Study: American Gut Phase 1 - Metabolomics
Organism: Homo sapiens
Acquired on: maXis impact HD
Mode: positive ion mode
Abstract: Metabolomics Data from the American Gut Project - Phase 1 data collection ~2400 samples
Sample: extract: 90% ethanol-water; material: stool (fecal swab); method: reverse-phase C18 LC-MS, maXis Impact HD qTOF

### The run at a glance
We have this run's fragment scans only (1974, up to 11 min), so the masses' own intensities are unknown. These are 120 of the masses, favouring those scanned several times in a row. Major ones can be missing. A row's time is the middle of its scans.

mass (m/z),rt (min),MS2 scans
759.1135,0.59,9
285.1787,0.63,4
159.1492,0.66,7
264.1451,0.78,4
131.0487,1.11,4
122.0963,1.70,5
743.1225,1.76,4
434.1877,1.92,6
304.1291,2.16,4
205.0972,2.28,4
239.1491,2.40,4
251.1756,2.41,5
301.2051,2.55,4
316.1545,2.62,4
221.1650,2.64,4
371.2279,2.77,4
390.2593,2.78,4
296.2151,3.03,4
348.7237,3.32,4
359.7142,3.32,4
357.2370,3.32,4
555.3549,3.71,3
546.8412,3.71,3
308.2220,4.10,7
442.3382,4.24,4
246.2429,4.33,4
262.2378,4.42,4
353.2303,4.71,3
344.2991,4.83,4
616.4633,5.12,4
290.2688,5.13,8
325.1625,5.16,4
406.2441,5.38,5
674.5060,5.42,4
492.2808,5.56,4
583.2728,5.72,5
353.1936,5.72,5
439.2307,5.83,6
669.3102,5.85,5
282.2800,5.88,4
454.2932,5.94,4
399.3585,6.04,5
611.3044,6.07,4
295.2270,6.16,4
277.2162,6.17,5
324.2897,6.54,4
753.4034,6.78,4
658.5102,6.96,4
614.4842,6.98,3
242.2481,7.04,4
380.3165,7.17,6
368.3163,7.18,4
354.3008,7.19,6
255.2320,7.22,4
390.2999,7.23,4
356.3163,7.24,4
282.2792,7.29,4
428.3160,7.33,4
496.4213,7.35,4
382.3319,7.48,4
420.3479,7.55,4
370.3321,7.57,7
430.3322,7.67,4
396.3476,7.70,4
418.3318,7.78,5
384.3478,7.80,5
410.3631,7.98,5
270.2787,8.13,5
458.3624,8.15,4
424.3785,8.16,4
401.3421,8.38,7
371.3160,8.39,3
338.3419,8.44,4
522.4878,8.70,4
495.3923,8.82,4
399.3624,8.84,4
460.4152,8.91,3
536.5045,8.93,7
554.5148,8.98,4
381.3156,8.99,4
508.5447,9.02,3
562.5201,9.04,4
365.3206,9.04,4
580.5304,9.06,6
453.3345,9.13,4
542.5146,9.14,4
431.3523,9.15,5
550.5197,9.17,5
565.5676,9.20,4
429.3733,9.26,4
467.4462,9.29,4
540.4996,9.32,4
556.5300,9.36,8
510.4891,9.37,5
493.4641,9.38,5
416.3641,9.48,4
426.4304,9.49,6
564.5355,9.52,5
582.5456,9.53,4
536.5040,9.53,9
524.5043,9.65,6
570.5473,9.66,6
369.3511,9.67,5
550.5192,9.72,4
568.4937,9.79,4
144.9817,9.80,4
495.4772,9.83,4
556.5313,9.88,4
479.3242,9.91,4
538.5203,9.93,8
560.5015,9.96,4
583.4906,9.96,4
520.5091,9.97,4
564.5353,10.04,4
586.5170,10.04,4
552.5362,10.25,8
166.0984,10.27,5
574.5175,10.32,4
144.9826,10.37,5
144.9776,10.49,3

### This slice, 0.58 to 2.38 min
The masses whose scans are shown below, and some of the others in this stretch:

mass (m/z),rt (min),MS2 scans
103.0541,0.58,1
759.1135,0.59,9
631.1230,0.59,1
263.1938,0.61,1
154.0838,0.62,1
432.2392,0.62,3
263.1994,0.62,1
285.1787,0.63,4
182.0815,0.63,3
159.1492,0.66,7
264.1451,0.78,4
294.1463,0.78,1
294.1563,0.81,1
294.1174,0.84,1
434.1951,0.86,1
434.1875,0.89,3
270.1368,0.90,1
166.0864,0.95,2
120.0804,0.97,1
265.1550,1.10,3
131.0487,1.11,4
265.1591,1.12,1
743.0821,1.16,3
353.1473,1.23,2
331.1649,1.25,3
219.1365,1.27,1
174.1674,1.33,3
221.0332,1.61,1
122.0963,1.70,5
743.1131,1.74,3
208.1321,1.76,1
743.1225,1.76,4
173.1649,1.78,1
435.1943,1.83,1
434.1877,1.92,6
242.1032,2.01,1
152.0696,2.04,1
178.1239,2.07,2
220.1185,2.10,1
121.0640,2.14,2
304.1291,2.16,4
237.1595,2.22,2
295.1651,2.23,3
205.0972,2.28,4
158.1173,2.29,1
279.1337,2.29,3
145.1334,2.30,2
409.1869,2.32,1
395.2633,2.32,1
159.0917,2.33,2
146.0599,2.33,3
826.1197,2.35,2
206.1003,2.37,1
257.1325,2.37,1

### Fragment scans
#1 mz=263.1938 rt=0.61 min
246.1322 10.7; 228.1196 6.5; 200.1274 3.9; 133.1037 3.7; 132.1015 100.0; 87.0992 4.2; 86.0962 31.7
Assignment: Possibly a dimer of the ion at 132.1015.

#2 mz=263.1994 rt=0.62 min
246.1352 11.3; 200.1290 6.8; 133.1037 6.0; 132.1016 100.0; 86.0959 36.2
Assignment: Possibly a dimer of the ion at 132.1016. Fragments with one fitting formula: 86.0959 C5H12N+.

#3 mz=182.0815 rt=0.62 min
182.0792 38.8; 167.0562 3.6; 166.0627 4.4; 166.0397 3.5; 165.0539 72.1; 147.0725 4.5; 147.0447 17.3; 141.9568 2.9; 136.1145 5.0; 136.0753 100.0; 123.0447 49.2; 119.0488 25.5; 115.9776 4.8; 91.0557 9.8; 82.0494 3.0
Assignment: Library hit: Tyrosine; C9H11NO3; [M+H]+; C(=O)(O)C(N)Cc1ccc(O)cc1.
Annotated peaks: 119.0488 C8H7O+ | 123.0447 C7H7O2+ | 136.0753 C8H10NO+ | 147.0447 C9H7O2+ | 165.0539 C9H9O3+ | 182.0792 C9H12NO3+ precursor

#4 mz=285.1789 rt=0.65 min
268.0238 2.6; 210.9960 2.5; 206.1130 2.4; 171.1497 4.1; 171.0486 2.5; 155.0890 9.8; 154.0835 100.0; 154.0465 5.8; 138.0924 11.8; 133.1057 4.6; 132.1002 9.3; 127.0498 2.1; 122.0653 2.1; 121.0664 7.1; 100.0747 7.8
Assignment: Composition C12H26N2NaO4+; not identified further. Estimated probability 0.96.
Annotated peaks: 100.0747 C5H10NO+ | 154.0465 C5H9NNaO3+ | 154.0835 C6H13NNaO2+ | 171.1497 C9H19N2O+

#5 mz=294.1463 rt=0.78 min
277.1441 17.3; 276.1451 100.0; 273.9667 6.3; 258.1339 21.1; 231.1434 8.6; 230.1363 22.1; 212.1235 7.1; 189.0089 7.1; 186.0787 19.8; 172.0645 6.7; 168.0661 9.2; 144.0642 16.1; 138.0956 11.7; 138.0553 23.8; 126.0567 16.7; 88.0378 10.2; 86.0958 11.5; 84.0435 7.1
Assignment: Fragments with one fitting formula: 138.0553 C7H8NO2+, 86.0958 C5H12N+.

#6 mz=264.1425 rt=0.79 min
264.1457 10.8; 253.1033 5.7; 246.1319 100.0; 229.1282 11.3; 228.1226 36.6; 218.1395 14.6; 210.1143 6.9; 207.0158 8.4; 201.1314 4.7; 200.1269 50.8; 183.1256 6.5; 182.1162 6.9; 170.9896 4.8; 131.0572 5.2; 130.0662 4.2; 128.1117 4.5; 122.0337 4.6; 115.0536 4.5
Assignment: Mass differences fit H2O to 246.1319, CH2O2 + H2O to 200.1269.

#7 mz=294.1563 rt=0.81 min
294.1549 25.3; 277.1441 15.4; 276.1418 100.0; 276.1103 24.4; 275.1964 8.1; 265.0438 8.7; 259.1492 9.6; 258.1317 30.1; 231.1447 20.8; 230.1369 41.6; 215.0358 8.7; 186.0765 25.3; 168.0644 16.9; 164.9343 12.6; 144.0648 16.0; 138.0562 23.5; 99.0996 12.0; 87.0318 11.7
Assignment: Tentative composition C12H24NO7+. This scan alone may not settle the call.

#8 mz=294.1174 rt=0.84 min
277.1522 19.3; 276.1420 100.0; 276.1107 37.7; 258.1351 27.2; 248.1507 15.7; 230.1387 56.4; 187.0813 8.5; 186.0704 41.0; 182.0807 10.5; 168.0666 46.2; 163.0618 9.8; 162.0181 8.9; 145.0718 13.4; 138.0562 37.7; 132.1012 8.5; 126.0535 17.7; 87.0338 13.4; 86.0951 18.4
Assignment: Tentative composition C11H20NO8+. This ion alone may not settle the call.

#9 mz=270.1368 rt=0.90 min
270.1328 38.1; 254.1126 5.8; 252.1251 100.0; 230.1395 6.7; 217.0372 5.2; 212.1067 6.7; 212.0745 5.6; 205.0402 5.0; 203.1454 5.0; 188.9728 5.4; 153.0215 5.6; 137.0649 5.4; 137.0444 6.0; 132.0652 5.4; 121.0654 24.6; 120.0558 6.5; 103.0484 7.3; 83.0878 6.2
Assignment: Mass differences fit H2O to 252.1251. Candidate ion formulas, none certain: C13H21ClN3O+ 0.52. Top candidate: [M+H]+ of C13H20ClN3O. If C13H21ClN3O+: fragment formulas: 252.1251 C13H19ClN3+, 153.0215 C7H6ClN2+, 121.0654 C8H9O+, 120.0558 C6H6N3+.

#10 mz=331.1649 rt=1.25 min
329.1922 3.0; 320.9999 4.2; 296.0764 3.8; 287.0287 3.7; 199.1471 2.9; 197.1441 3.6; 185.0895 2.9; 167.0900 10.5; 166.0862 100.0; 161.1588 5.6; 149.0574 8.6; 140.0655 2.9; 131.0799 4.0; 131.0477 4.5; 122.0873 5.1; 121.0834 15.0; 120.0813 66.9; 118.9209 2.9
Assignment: Neutral formula C9H11NO2 ([2M+H]+); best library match Phenylalanine, SMILES NC(Cc1ccccc1)C(=O)O.
Annotated peaks: 120.0813 C8H10N+ phenylalanine immonium | 166.0862 C9H12NO2+

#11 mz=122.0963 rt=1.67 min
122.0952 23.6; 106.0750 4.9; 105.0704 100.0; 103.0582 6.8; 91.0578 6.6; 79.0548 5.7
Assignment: Composition C8H12N+; not identified further. Estimated probability 1.00.
Annotated peaks: 79.0548 C6H7+ | 105.0704 C8H9+ | 122.0952 C8H12N+ precursor

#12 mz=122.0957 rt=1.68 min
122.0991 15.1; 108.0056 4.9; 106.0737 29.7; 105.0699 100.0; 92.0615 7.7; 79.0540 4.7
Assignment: Composition C8H12N+; not identified further. Estimated probability 0.92.
Annotated peaks: 79.0540 C6H7+ | 105.0699 C8H9+

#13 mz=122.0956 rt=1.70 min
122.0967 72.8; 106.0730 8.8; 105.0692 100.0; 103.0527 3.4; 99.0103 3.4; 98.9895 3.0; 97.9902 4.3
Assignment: Mass differences fit NH3 to 105.0692. Fragments with one fitting formula: 105.0692 C8H9+.

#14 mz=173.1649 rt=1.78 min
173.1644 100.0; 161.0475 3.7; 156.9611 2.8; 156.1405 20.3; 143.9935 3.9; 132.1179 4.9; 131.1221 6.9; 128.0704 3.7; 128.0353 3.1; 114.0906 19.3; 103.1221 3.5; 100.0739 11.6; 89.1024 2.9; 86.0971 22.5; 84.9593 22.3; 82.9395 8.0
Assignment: C9H21N2O+; most likely C9H20N2O as [M+H]+. No structure assigned.

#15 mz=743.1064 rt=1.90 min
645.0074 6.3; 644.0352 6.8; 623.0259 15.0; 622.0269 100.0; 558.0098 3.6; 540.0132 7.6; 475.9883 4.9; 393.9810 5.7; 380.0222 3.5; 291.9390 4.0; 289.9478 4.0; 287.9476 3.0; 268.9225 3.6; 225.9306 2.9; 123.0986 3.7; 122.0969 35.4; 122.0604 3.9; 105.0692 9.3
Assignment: Fragments with one fitting formula: 122.0969 C8H12N+, 105.0692 C8H9+.

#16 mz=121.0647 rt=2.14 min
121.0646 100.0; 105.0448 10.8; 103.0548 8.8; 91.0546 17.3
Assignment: Composition C8H9O+; not identified further. Estimated probability 1.00.
Annotated peaks: 91.0546 C7H7+ | 103.0548 C8H7+ | 121.0646 C8H9O+ precursor

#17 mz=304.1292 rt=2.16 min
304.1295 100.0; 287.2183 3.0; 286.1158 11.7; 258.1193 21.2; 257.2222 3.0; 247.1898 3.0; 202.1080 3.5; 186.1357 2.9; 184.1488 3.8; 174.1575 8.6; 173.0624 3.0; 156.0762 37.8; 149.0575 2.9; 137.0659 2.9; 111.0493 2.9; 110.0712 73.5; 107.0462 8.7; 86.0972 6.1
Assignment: C15H18N3O4+; most likely C15H17N3O4 as [M+H]+. No structure assigned. Estimated probability 0.98.
Annotated peaks: 86.0972 C5H12N+ | 110.0712 C5H8N3+ | 156.0762 C6H10N3O2+ | 304.1295 C15H18N3O4+ precursor

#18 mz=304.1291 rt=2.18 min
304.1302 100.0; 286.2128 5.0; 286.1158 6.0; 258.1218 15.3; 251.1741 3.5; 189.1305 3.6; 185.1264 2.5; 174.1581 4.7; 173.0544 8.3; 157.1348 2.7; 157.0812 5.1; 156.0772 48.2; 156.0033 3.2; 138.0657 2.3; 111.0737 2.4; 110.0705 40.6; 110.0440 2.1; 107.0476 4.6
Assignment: C15H18N3O4+; most likely C15H17N3O4 as [M+H]+. No structure assigned. Estimated probability 0.85. Class: Carboxylic acids and derivatives.
Annotated peaks: 110.0440 C2H8NO4+ | 110.0705 C5H8N3+ | 138.0657 C6H8N3O+ | 156.0033 C4H2N3O4+ | 156.0772 C6H10N3O2+ | 173.0544 C6H9N2O4+ | 304.1302 C15H18N3O4+ precursor

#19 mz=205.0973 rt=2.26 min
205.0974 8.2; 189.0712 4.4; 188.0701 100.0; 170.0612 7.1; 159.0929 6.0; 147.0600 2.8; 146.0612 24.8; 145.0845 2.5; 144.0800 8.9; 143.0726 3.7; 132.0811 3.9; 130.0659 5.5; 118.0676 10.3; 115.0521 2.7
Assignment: C11H12N2O2, seen as [M+H]+. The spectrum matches Tryptophan, c1cccc2c(CC(N)C(=O)O)c[nH]c12 (MSI level 2). The spectrum does not separate it from O=C(O)CNCc1c[nH]c2ccccc12.
Annotated peaks: 130.0659 C9H8N+ | 132.0811 C9H10N+ | 144.0800 C10H10N+ | 188.0701 C11H10NO2+ | 205.0974 C11H13N2O2+ precursor

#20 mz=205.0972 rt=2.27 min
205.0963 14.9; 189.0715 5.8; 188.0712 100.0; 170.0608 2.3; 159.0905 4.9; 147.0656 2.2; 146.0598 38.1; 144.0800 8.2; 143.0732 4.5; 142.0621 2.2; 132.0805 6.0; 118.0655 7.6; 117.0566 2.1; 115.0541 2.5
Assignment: Tryptophan, C11H12N2O2, [M+H]+, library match (level 2). SMILES NC(Cc1c[nH]c2ccccc12)C(=O)O Ambiguous: O=C(O)CNCc1c[nH]c2ccccc12 fits too.
Annotated peaks: 115.0541 C9H7+ | 118.0655 C8H8N+ | 132.0805 C9H10N+ | 144.0800 C10H10N+ | 146.0598 C9H8NO+ | 159.0905 C10H11N2+ | 188.0712 C11H10NO2+ | 205.0963 C11H13N2O2+ precursor

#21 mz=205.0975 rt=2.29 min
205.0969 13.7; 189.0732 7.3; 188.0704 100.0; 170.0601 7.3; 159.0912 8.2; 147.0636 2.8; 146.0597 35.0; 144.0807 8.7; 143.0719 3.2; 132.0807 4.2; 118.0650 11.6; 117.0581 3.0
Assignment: Level 2: Tryptophan | C11H12N2O2 | [M+H]+ | NC(Cc1c[nH]c2ccccc12)C(=O)O The isomer O=C(O)CNCc1c[nH]c2ccccc12 fits about as well.
Annotated peaks: 118.0650 C8H8N+ | 132.0807 C9H10N+ | 144.0807 C10H10N+ | 146.0597 C9H8NO+ | 159.0912 C10H11N2+ | 170.0601 C11H8NO+ | 188.0704 C11H10NO2+ | 205.0969 C11H13N2O2+ precursor

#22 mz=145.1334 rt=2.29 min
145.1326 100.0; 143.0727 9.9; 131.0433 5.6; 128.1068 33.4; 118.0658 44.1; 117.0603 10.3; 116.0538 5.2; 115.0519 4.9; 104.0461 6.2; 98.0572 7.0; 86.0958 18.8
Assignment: Mass differences fit NH3 to 128.1068. Fragments with one fitting formula: 128.1068 C7H14NO+, 86.0958 C5H12N+.

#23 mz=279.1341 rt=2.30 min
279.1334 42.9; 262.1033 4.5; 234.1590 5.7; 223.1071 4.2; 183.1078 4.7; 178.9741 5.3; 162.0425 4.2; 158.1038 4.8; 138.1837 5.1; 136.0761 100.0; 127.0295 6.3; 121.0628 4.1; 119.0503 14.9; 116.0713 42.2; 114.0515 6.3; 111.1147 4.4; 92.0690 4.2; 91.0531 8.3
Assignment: [M+H]+ of C14H18N2O4; probably tyrosyl-proline, NC(Cc1ccc(O)cc1)C(=O)N1CCCC1C(=O)O or a near isomer. Estimated probability 0.74. Class: Carboxylic acids and derivatives.
Candidates for C14H18N2O4 [M+H]+, with the chance of each: tyrosyl-proline, NC(Cc1ccc(O)cc1)C(=O)N1CCCC1C(=O)O (45%) | not listed (55%)
Annotated peaks: 91.0531 C7H7+ | 116.0713 C5H10NO2+ | 136.0761 C8H10NO+ | 223.1071 C11H15N2O3+ | 279.1334 C14H19N2O4+ precursor

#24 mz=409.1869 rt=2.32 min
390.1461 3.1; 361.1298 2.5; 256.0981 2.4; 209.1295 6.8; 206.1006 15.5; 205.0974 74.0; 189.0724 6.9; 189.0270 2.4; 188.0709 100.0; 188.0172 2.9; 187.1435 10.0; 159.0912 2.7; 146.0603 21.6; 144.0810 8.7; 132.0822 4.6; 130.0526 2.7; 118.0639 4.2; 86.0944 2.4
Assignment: Elutes with scan 19, and the two masses fit one molecule, C11H12N2O2, as [M+H]+ there and [2M+H]+ here. The ion is then C22H25N4O4+.
Annotated peaks: 144.0810 C10H10N+ | 146.0603 C9H8NO+ | 188.0709 C11H10NO2+ | 205.0974 C11H13N2O2+

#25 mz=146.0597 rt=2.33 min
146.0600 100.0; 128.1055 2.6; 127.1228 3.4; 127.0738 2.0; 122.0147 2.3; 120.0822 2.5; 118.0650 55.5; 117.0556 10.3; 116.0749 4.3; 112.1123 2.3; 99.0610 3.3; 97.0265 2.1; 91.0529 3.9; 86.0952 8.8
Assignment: Composition C9H8NO+; not identified further. This scan alone may not settle the call. Estimated probability 0.98.
Annotated peaks: 118.0650 C8H8N+ | 146.0600 C9H8NO+ precursor

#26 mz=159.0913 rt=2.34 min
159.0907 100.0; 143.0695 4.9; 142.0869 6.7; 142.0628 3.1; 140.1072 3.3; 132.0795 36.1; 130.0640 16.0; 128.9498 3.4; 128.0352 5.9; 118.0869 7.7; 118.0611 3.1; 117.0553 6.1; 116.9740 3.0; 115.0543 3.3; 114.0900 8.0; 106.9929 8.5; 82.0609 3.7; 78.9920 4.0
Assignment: Composition C10H11N2+; not identified further. This scan alone may not settle the call.

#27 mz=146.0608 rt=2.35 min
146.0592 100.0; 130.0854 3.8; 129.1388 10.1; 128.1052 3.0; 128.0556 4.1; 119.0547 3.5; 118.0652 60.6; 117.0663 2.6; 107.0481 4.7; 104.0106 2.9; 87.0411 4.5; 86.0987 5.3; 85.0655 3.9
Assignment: Composition C9H8NO+; not identified further. This scan alone may not settle the call. Estimated probability 0.91.
Annotated peaks: 107.0481 C7H7O+ | 118.0652 C8H8N+ | 146.0592 C9H8NO+ precursor

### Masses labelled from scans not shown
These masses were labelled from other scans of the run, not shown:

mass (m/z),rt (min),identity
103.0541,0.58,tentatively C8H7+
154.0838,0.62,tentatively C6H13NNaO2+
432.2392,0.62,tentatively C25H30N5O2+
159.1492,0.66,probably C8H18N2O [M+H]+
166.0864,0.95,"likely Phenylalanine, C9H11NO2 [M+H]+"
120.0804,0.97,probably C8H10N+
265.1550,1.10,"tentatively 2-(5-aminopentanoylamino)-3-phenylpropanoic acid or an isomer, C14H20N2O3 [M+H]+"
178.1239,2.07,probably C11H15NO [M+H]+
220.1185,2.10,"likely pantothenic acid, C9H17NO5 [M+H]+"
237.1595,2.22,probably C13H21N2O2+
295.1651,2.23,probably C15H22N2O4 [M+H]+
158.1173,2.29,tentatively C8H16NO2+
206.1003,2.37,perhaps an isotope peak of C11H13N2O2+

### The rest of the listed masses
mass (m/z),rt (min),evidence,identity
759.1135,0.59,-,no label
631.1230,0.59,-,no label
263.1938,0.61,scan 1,no label
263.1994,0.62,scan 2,no label
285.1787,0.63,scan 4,C12H26N2NaO4+
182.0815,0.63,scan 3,"putatively Tyrosine, C9H11NO3 [M+H]+"
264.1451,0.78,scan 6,no label
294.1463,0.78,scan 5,no label
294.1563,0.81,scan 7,tentatively C12H24NO7+
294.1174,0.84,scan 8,tentatively C11H20NO8+
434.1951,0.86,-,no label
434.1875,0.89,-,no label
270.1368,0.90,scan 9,no label
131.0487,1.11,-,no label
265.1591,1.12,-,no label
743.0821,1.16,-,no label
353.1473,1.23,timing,probably [2M+Na]+ of the molecule that gives 331.1649 (putatively Phenylalanine)
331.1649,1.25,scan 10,"putatively Phenylalanine, C9H11NO2 [2M+H]+"
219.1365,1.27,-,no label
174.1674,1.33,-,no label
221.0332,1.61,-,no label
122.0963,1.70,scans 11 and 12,C8H12N+
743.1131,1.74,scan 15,no label
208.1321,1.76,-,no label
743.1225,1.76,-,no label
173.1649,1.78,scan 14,probably C9H20N2O [M+H]+
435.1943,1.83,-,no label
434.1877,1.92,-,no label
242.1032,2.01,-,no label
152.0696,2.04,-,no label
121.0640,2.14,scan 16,C8H9O+
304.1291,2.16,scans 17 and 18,probably C15H17N3O4 [M+H]+
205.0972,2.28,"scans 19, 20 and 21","putatively Tryptophan or an isomer, C11H12N2O2 [M+H]+"
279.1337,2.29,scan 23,"likely tyrosyl-proline or an isomer, C14H18N2O4 [M+H]+"
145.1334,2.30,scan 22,no label
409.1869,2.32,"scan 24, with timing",probably [2M+H]+ of the molecule that gives 205.0972 (putatively Tryptophan or an isomer)
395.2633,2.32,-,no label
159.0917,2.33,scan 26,probably C10H11N2+
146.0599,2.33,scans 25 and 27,probably C9H8NO+
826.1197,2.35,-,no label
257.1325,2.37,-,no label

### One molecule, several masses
- At 1.25 min, 2 masses probably come from one molecule, putatively Phenylalanine (C9H11NO2): 331.1649 [2M+H]+ and 353.1473 [2M+Na]+.
- At 2.28 min, 2 masses probably come from one molecule, putatively Tryptophan or an isomer (C11H12N2O2): 205.0972 [M+H]+ and 409.1869 [2M+H]+.